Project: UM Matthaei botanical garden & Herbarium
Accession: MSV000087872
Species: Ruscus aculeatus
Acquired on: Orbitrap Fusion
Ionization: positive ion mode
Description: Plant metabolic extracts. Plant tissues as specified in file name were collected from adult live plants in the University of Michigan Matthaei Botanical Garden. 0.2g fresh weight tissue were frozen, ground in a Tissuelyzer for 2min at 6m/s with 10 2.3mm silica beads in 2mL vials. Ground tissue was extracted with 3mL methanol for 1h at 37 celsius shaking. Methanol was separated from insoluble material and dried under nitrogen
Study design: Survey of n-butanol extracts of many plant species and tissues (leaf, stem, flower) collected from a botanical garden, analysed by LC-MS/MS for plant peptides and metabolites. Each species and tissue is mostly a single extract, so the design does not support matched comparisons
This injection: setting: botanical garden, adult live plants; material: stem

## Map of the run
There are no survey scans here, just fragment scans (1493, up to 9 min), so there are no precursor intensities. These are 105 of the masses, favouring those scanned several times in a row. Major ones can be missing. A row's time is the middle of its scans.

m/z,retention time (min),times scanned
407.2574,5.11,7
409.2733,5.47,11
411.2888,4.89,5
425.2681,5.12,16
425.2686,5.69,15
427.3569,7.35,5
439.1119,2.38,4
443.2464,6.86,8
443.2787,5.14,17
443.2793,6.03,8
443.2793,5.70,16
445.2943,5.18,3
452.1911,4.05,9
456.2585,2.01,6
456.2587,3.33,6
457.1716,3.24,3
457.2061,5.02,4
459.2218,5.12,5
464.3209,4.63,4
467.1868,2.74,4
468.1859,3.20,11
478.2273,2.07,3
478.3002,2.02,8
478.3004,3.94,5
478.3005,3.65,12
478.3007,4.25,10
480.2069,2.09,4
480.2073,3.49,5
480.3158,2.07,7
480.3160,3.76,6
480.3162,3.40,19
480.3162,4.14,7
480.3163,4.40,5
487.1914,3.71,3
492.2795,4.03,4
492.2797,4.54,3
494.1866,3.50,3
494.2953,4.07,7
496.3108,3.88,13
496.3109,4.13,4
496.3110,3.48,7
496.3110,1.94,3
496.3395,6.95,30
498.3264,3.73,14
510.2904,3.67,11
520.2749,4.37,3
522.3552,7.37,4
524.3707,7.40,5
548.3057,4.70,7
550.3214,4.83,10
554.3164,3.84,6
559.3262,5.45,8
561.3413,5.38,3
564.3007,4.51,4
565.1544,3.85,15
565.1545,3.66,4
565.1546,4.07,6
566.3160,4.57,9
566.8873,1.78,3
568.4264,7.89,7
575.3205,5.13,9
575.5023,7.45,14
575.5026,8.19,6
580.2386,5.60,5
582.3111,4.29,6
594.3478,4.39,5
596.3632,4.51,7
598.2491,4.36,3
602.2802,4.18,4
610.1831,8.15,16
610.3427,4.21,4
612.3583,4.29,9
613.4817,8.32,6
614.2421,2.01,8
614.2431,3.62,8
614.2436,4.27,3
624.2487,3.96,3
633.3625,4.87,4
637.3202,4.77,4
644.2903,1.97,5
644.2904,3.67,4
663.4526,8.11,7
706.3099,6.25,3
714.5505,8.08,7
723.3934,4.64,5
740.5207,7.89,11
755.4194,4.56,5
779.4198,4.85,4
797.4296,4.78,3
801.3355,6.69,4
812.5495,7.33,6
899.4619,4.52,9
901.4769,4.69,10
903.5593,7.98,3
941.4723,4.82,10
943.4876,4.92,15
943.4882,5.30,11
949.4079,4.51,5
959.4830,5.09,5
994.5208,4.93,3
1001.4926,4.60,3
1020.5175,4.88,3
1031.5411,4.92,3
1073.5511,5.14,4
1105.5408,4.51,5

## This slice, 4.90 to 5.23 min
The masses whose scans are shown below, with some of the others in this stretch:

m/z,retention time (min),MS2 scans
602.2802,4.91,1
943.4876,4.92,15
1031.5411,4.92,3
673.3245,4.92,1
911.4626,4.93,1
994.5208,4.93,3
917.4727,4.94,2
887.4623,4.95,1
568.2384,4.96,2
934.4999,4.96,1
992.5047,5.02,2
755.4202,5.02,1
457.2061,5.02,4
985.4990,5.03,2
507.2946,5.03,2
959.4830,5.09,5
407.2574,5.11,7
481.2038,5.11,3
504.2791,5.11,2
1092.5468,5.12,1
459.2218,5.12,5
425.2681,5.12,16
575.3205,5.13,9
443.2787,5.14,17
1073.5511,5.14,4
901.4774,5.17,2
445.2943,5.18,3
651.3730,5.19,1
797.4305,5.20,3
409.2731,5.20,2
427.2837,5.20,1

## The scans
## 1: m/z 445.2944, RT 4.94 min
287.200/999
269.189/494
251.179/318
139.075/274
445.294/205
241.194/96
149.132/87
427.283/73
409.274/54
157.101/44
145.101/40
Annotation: The ion is C27H41O5+. Estimated probability 1.00. Class: Steroids and steroid derivatives.
Fragment ions:
445.294 C27H41O5+ (precursor)
427.283 C27H39O4+
409.274 C27H37O3+
287.200 C19H27O2+
269.189 C19H25O+
251.179 C19H23+
241.194 C18H25+
157.101 C12H13+
149.132 C11H17+
145.101 C11H13+
139.075 C8H11O2+

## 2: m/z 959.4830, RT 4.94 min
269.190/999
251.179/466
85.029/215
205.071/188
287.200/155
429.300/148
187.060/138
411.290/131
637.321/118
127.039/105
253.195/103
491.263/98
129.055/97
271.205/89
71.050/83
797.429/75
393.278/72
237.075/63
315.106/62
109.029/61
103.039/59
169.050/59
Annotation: Ion C47H75O20+, likely [M+H]+ of C47H74O20; structure open. Estimated probability 0.95. Class: Steroids and steroid derivatives.
Fragment ions:
797.429 C41H65O15+
637.321 C33H49O12+
491.263 C27H39O8+
429.300 C27H41O4+
411.290 C27H39O3+
393.278 C27H37O2+
315.106 C14H19O8+
287.200 C19H27O2+
271.205 C19H27O+
269.190 C19H25O+
253.195 C19H25+
251.179 C19H23+
237.075 C12H13O5+
205.071 C8H13O6+
187.060 C8H11O5+
169.050 C8H9O4+
129.055 C6H9O3+
109.029 C6H5O2+
103.039 C4H7O3+
85.029 C4H5O2+
71.050 C4H7O+

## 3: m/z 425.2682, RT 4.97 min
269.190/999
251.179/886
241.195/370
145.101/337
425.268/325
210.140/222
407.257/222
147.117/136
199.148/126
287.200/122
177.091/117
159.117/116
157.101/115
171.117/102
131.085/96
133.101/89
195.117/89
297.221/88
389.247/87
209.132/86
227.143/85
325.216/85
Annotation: The ion is C27H37O4+. Estimated probability 0.99.
Fragment ions:
425.268 C27H37O4+ (precursor)
407.257 C27H35O3+
389.247 C27H33O2+
325.216 C22H29O2+
297.221 C21H29O+
287.200 C19H27O2+
269.190 C19H25O+
251.179 C19H23+
241.195 C18H25+
227.143 C16H19O+
210.140 C16H18+•
209.132 C16H17+
199.148 C15H19+
195.117 C15H15+
177.091 C11H13O2+
171.117 C13H15+
159.117 C12H15+
157.101 C12H13+
147.117 C11H15+
145.101 C11H13+
133.101 C10H13+
131.085 C10H11+

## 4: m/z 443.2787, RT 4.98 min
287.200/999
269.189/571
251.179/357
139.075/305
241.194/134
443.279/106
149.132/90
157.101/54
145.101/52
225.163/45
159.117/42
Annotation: The ion is C27H39O5+. Estimated probability 1.00.
Fragment ions:
443.279 C27H39O5+ (precursor)
287.200 C19H27O2+
269.189 C19H25O+
251.179 C19H23+
241.194 C18H25+
225.163 C17H21+
159.117 C12H15+
157.101 C12H13+
149.132 C11H17+
145.101 C11H13+
139.075 C8H11O2+

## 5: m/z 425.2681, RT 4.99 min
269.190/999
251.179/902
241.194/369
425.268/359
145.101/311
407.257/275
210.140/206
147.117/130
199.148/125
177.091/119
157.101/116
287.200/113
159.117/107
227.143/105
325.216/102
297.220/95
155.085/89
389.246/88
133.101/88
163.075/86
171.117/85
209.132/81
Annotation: The ion is C27H37O4+. Estimated probability 0.99.
Fragment ions:
425.268 C27H37O4+ (precursor)
407.257 C27H35O3+
389.246 C27H33O2+
325.216 C22H29O2+
297.220 C21H29O+
287.200 C19H27O2+
269.190 C19H25O+
251.179 C19H23+
241.194 C18H25+
227.143 C16H19O+
210.140 C16H18+•
209.132 C16H17+
199.148 C15H19+
177.091 C11H13O2+
171.117 C13H15+
163.075 C10H11O2+
159.117 C12H15+
157.101 C12H13+
155.085 C12H11+
147.117 C11H15+
145.101 C11H13+
133.101 C10H13+

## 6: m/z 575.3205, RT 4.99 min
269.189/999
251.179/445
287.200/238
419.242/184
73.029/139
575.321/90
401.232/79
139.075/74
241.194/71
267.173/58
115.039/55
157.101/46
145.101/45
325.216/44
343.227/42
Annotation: The ion is C32H47O9+. Estimated probability 0.99. Class: Steroids and steroid derivatives.
Fragment ions:
575.321 C32H47O9+ (precursor)
419.242 C24H35O6+
401.232 C24H33O5+
343.227 C22H31O3+
325.216 C22H29O2+
287.200 C19H27O2+
269.189 C19H25O+
251.179 C19H23+
241.194 C18H25+
157.101 C12H13+
145.101 C11H13+
139.075 C8H11O2+
115.039 C5H7O3+
73.029 C3H5O2+

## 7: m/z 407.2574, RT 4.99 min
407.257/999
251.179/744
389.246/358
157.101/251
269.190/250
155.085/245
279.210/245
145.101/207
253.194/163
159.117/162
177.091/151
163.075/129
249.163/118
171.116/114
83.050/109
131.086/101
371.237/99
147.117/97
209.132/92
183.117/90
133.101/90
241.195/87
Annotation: The ion is C27H35O3+. Estimated probability 0.99.
Fragment ions:
407.257 C27H35O3+ (precursor)
389.246 C27H33O2+
371.237 C27H31O+
279.210 C21H27+
269.190 C19H25O+
253.194 C19H25+
251.179 C19H23+
249.163 C19H21+
241.195 C18H25+
209.132 C16H17+
183.117 C14H15+
177.091 C11H13O2+
171.116 C13H15+
163.075 C10H11O2+
159.117 C12H15+
157.101 C12H13+
155.085 C12H11+
147.117 C11H15+
145.101 C11H13+
133.101 C10H13+
131.086 C10H11+
83.050 C5H7O+

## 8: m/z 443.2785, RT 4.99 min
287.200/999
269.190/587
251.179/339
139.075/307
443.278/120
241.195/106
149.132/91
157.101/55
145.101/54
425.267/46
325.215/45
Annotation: The ion is C27H39O5+. Estimated probability 1.00.
Fragment ions:
443.278 C27H39O5+ (precursor)
425.267 C27H37O4+
325.215 C22H29O2+
287.200 C19H27O2+
269.190 C19H25O+
251.179 C19H23+
241.195 C18H25+
157.101 C12H13+
149.132 C11H17+
145.101 C11H13+
139.075 C8H11O2+

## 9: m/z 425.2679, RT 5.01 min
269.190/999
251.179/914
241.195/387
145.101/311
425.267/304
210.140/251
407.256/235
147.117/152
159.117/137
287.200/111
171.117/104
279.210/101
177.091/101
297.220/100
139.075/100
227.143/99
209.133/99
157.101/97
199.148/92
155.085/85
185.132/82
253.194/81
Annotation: The ion is C27H37O4+. Estimated probability 0.99.
Fragment ions:
425.267 C27H37O4+ (precursor)
407.256 C27H35O3+
297.220 C21H29O+
287.200 C19H27O2+
279.210 C21H27+
269.190 C19H25O+
253.194 C19H25+
251.179 C19H23+
241.195 C18H25+
227.143 C16H19O+
210.140 C16H18+•
209.133 C16H17+
199.148 C15H19+
185.132 C14H17+
177.091 C11H13O2+
171.117 C13H15+
159.117 C12H15+
157.101 C12H13+
155.085 C12H11+
147.117 C11H15+
145.101 C11H13+
139.075 C8H11O2+

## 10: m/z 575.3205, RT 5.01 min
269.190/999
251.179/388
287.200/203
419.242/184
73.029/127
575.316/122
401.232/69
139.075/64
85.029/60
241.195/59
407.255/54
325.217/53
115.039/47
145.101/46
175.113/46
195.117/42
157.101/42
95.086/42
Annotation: The ion is C32H47O9+. Estimated probability 0.99. Class: Steroids and steroid derivatives.
Fragment ions:
575.316 C32H47O9+ (precursor)
419.242 C24H35O6+
401.232 C24H33O5+
325.217 C22H29O2+
287.200 C19H27O2+
269.190 C19H25O+
251.179 C19H23+
241.195 C18H25+
195.117 C15H15+
175.113 C12H15O+
157.101 C12H13+
145.101 C11H13+
139.075 C8H11O2+
115.039 C5H7O3+
95.086 C7H11+
85.029 C4H5O2+
73.029 C3H5O2+

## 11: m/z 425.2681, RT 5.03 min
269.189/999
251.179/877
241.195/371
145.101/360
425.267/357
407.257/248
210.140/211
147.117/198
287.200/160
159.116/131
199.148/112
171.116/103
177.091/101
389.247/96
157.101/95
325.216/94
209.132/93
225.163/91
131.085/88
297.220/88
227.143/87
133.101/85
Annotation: The ion is C27H37O4+. Estimated probability 0.99.
Fragment ions:
425.267 C27H37O4+ (precursor)
407.257 C27H35O3+
389.247 C27H33O2+
325.216 C22H29O2+
297.220 C21H29O+
287.200 C19H27O2+
269.189 C19H25O+
251.179 C19H23+
241.195 C18H25+
227.143 C16H19O+
225.163 C17H21+
210.140 C16H18+•
209.132 C16H17+
199.148 C15H19+
177.091 C11H13O2+
171.116 C13H15+
159.116 C12H15+
157.101 C12H13+
147.117 C11H15+
145.101 C11H13+
133.101 C10H13+
131.085 C10H11+

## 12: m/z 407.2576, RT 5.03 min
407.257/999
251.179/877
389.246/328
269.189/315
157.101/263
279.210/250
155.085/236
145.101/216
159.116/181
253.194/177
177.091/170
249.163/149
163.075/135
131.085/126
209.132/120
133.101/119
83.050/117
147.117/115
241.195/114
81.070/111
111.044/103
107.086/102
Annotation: The ion is C27H35O3+. Estimated probability 0.99.
Fragment ions:
407.257 C27H35O3+ (precursor)
389.246 C27H33O2+
279.210 C21H27+
269.189 C19H25O+
253.194 C19H25+
251.179 C19H23+
249.163 C19H21+
241.195 C18H25+
209.132 C16H17+
177.091 C11H13O2+
163.075 C10H11O2+
159.116 C12H15+
157.101 C12H13+
155.085 C12H11+
147.117 C11H15+
145.101 C11H13+
133.101 C10H13+
131.085 C10H11+
111.044 C6H7O2+
107.086 C8H11+
83.050 C5H7O+
81.070 C6H9+

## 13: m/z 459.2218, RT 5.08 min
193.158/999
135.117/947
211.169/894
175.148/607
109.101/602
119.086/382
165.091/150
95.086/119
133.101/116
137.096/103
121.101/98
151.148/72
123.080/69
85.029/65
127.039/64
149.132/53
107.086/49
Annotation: [M+H]+ of C22H34O10; a weak lead is CC1=CC(=O)CC(C)(C)C1CCC(C)OC1OC(COC(=O)CC(=O)O)C(O)C(O)C1O or something close to it. Estimated probability 0.70. Class: Fatty Acyls.
Fragment ions:
211.169 C13H23O2+
193.158 C13H21O+
175.148 C13H19+
165.091 C10H13O2+
151.148 C11H19+
149.132 C11H17+
137.096 C9H13O+
135.117 C10H15+
133.101 C10H13+
123.080 C8H11O+
121.101 C9H13+
119.086 C9H11+
109.101 C8H13+
107.086 C8H11+
95.086 C7H11+
85.029 C4H5O2+

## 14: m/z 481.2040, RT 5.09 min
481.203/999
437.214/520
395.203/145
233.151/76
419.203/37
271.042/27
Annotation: Elutes with scan 13, and the two masses fit one molecule, C22H34O10, as [M+H]+ there and [M+Na]+ here. The ion is then C22H34NaO10+.
Ranked candidates for C22H34O10 [M+Na]+:
CC1=CC(=O)CC(C)(C)C1CCC(C)OC1OC(COC(=O)CC(=O)O)C(O)C(O)C1O (0.35)
other (0.65)
Fragment ions:
481.203 C22H34NaO10+ (precursor)
437.214 C21H34NaO8+
419.203 C21H32NaO7+
395.203 C19H32NaO7+
271.042 C9H12NaO8+
233.151 C13H22NaO2+

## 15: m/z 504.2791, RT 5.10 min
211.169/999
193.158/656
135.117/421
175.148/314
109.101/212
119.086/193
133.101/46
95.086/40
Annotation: Ion C24H42NO10+, likely [M+NH4]+ of C24H38O10; structure open. Estimated probability 0.98. Class: Fatty Acyls.
Fragment ions:
211.169 C13H23O2+
193.158 C13H21O+
175.148 C13H19+
135.117 C10H15+
133.101 C10H13+
119.086 C9H11+
109.101 C8H13+
95.086 C7H11+

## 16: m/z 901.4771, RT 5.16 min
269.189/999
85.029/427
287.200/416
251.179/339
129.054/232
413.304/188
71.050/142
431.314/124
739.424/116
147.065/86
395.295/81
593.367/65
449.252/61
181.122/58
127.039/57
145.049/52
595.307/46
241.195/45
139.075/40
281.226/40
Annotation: Ion C45H73O18+, likely [M+H]+ of C45H72O18; structure open. Estimated probability 0.84. Class: Steroids and steroid derivatives.
Fragment ions:
739.424 C39H63O13+
593.367 C33H53O9+
449.252 C25H37O7+
431.314 C27H43O4+
413.304 C27H41O3+
395.295 C27H39O2+
287.200 C19H27O2+
281.226 C21H29+
269.189 C19H25O+
251.179 C19H23+
241.195 C18H25+
181.122 C11H17O2+
147.065 C6H11O4+
145.049 C6H9O4+
139.075 C8H11O2+
129.054 C6H9O3+
85.029 C4H5O2+
71.050 C4H7O+

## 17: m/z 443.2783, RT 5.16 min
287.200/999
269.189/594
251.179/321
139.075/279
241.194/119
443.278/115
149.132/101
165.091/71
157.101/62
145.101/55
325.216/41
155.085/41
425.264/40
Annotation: The ion is C27H39O5+. Estimated probability 1.00.
Fragment ions:
443.278 C27H39O5+ (precursor)
325.216 C22H29O2+
287.200 C19H27O2+
269.189 C19H25O+
251.179 C19H23+
241.194 C18H25+
165.091 C10H13O2+
157.101 C12H13+
155.085 C12H11+
149.132 C11H17+
145.101 C11H13+
139.075 C8H11O2+

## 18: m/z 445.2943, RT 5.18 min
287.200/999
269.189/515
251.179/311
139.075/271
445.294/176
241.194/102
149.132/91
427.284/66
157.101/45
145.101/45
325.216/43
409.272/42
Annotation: The ion is C27H41O5+. Estimated probability 1.00. Class: Steroids and steroid derivatives.
Fragment ions:
445.294 C27H41O5+ (precursor)
427.284 C27H39O4+
409.272 C27H37O3+
325.216 C22H29O2+
287.200 C19H27O2+
269.189 C19H25O+
251.179 C19H23+
241.194 C18H25+
157.101 C12H13+
149.132 C11H17+
145.101 C11H13+
139.075 C8H11O2+

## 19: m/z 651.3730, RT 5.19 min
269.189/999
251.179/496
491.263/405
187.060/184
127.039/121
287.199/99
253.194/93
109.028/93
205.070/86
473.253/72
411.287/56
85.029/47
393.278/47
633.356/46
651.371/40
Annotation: Ion C35H55O11+, likely [M+H]+ of C35H54O11; structure open. Estimated probability 0.97. Class: Steroids and steroid derivatives.
Fragment ions:
651.371 C35H55O11+ (precursor)
491.263 C27H39O8+
473.253 C27H37O7+
393.278 C27H37O2+
287.199 C19H27O2+
269.189 C19H25O+
253.194 C19H25+
251.179 C19H23+
205.070 C8H13O6+
187.060 C8H11O5+
109.028 C6H5O2+
85.029 C4H5O2+

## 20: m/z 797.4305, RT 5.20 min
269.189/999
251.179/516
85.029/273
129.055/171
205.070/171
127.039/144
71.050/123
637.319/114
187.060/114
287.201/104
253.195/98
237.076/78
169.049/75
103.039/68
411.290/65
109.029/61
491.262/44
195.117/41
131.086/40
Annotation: Ion C41H65O15+, likely [M+H]+ of C41H64O15; structure open. Estimated probability 0.75. Class: Steroids and steroid derivatives.
Fragment ions:
491.262 C27H39O8+
411.290 C27H39O3+
287.201 C19H27O2+
269.189 C19H25O+
253.195 C19H25+
251.179 C19H23+
237.076 C12H13O5+
205.070 C8H13O6+
195.117 C15H15+
187.060 C8H11O5+
169.049 C8H9O4+
131.086 C10H11+
129.055 C6H9O3+
109.029 C6H5O2+
103.039 C4H7O3+
85.029 C4H5O2+
71.050 C4H7O+

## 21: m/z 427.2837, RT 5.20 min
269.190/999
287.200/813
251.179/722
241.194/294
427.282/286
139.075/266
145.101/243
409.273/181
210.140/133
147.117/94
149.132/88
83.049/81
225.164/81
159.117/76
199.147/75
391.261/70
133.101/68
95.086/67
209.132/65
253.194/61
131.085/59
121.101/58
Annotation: The ion is C27H39O4+. Estimated probability 1.00. Class: Steroids and steroid derivatives.
Fragment ions:
427.282 C27H39O4+ (precursor)
409.273 C27H37O3+
287.200 C19H27O2+
269.190 C19H25O+
253.194 C19H25+
251.179 C19H23+
241.194 C18H25+
225.164 C17H21+
210.140 C16H18+•
209.132 C16H17+
199.147 C15H19+
159.117 C12H15+
149.132 C11H17+
147.117 C11H15+
145.101 C11H13+
139.075 C8H11O2+
133.101 C10H13+
131.085 C10H11+
121.101 C9H13+
95.086 C7H11+
83.049 C5H7O+

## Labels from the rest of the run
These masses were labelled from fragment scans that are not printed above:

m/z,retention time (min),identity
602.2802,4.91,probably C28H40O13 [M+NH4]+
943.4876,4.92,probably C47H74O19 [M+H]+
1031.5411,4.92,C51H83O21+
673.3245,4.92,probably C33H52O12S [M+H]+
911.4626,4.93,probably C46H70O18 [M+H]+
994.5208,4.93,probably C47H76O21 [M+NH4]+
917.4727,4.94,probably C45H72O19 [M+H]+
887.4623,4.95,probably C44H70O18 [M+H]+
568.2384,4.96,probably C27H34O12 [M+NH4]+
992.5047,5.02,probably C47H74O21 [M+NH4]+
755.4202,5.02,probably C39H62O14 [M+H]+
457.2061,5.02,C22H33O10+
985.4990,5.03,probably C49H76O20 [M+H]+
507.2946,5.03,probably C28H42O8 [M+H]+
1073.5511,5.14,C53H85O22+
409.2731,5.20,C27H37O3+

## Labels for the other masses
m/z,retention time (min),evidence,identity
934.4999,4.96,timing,probably [M+NH4]+ of the molecule that gives 917.4727 (C45H72O19)
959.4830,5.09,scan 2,probably C47H74O20 [M+H]+
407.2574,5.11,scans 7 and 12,C27H35O3+
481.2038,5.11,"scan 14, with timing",probably [M+Na]+ of the molecule that gives 459.2218 (C22H34O10)
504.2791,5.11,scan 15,probably C24H38O10 [M+NH4]+
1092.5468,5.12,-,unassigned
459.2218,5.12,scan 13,"tentatively CC1=CC(=O)CC(C)(C)C1CCC(C)OC1OC(COC(=O)CC(=O)O)C(O)C(O)C1O or an isomer, C22H34O10 [M+H]+"
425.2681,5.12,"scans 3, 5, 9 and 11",C27H37O4+
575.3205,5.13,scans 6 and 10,C32H47O9+
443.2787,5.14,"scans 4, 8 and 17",C27H39O5+
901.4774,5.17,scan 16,probably C45H72O18 [M+H]+
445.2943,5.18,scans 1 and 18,C27H41O5+
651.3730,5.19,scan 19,probably C35H54O11 [M+H]+
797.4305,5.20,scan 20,probably C41H64O15 [M+H]+
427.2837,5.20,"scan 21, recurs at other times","C27H39O4+ (perhaps background, or a peak's tail)"

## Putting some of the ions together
- At 4.94 min, 2 masses probably come from one molecule, C45H72O19: 917.4727 [M+H]+ and 934.4999 [M+NH4]+.
- At 5.12 min, 2 masses probably come from one molecule, tentatively CC1=CC(=O)CC(C)(C)C1CCC(C)OC1OC(COC(=O)CC(=O)O)C(O)C(O)C1O or an isomer (C22H34O10): 459.2218 [M+H]+ and 481.2038 [M+Na]+.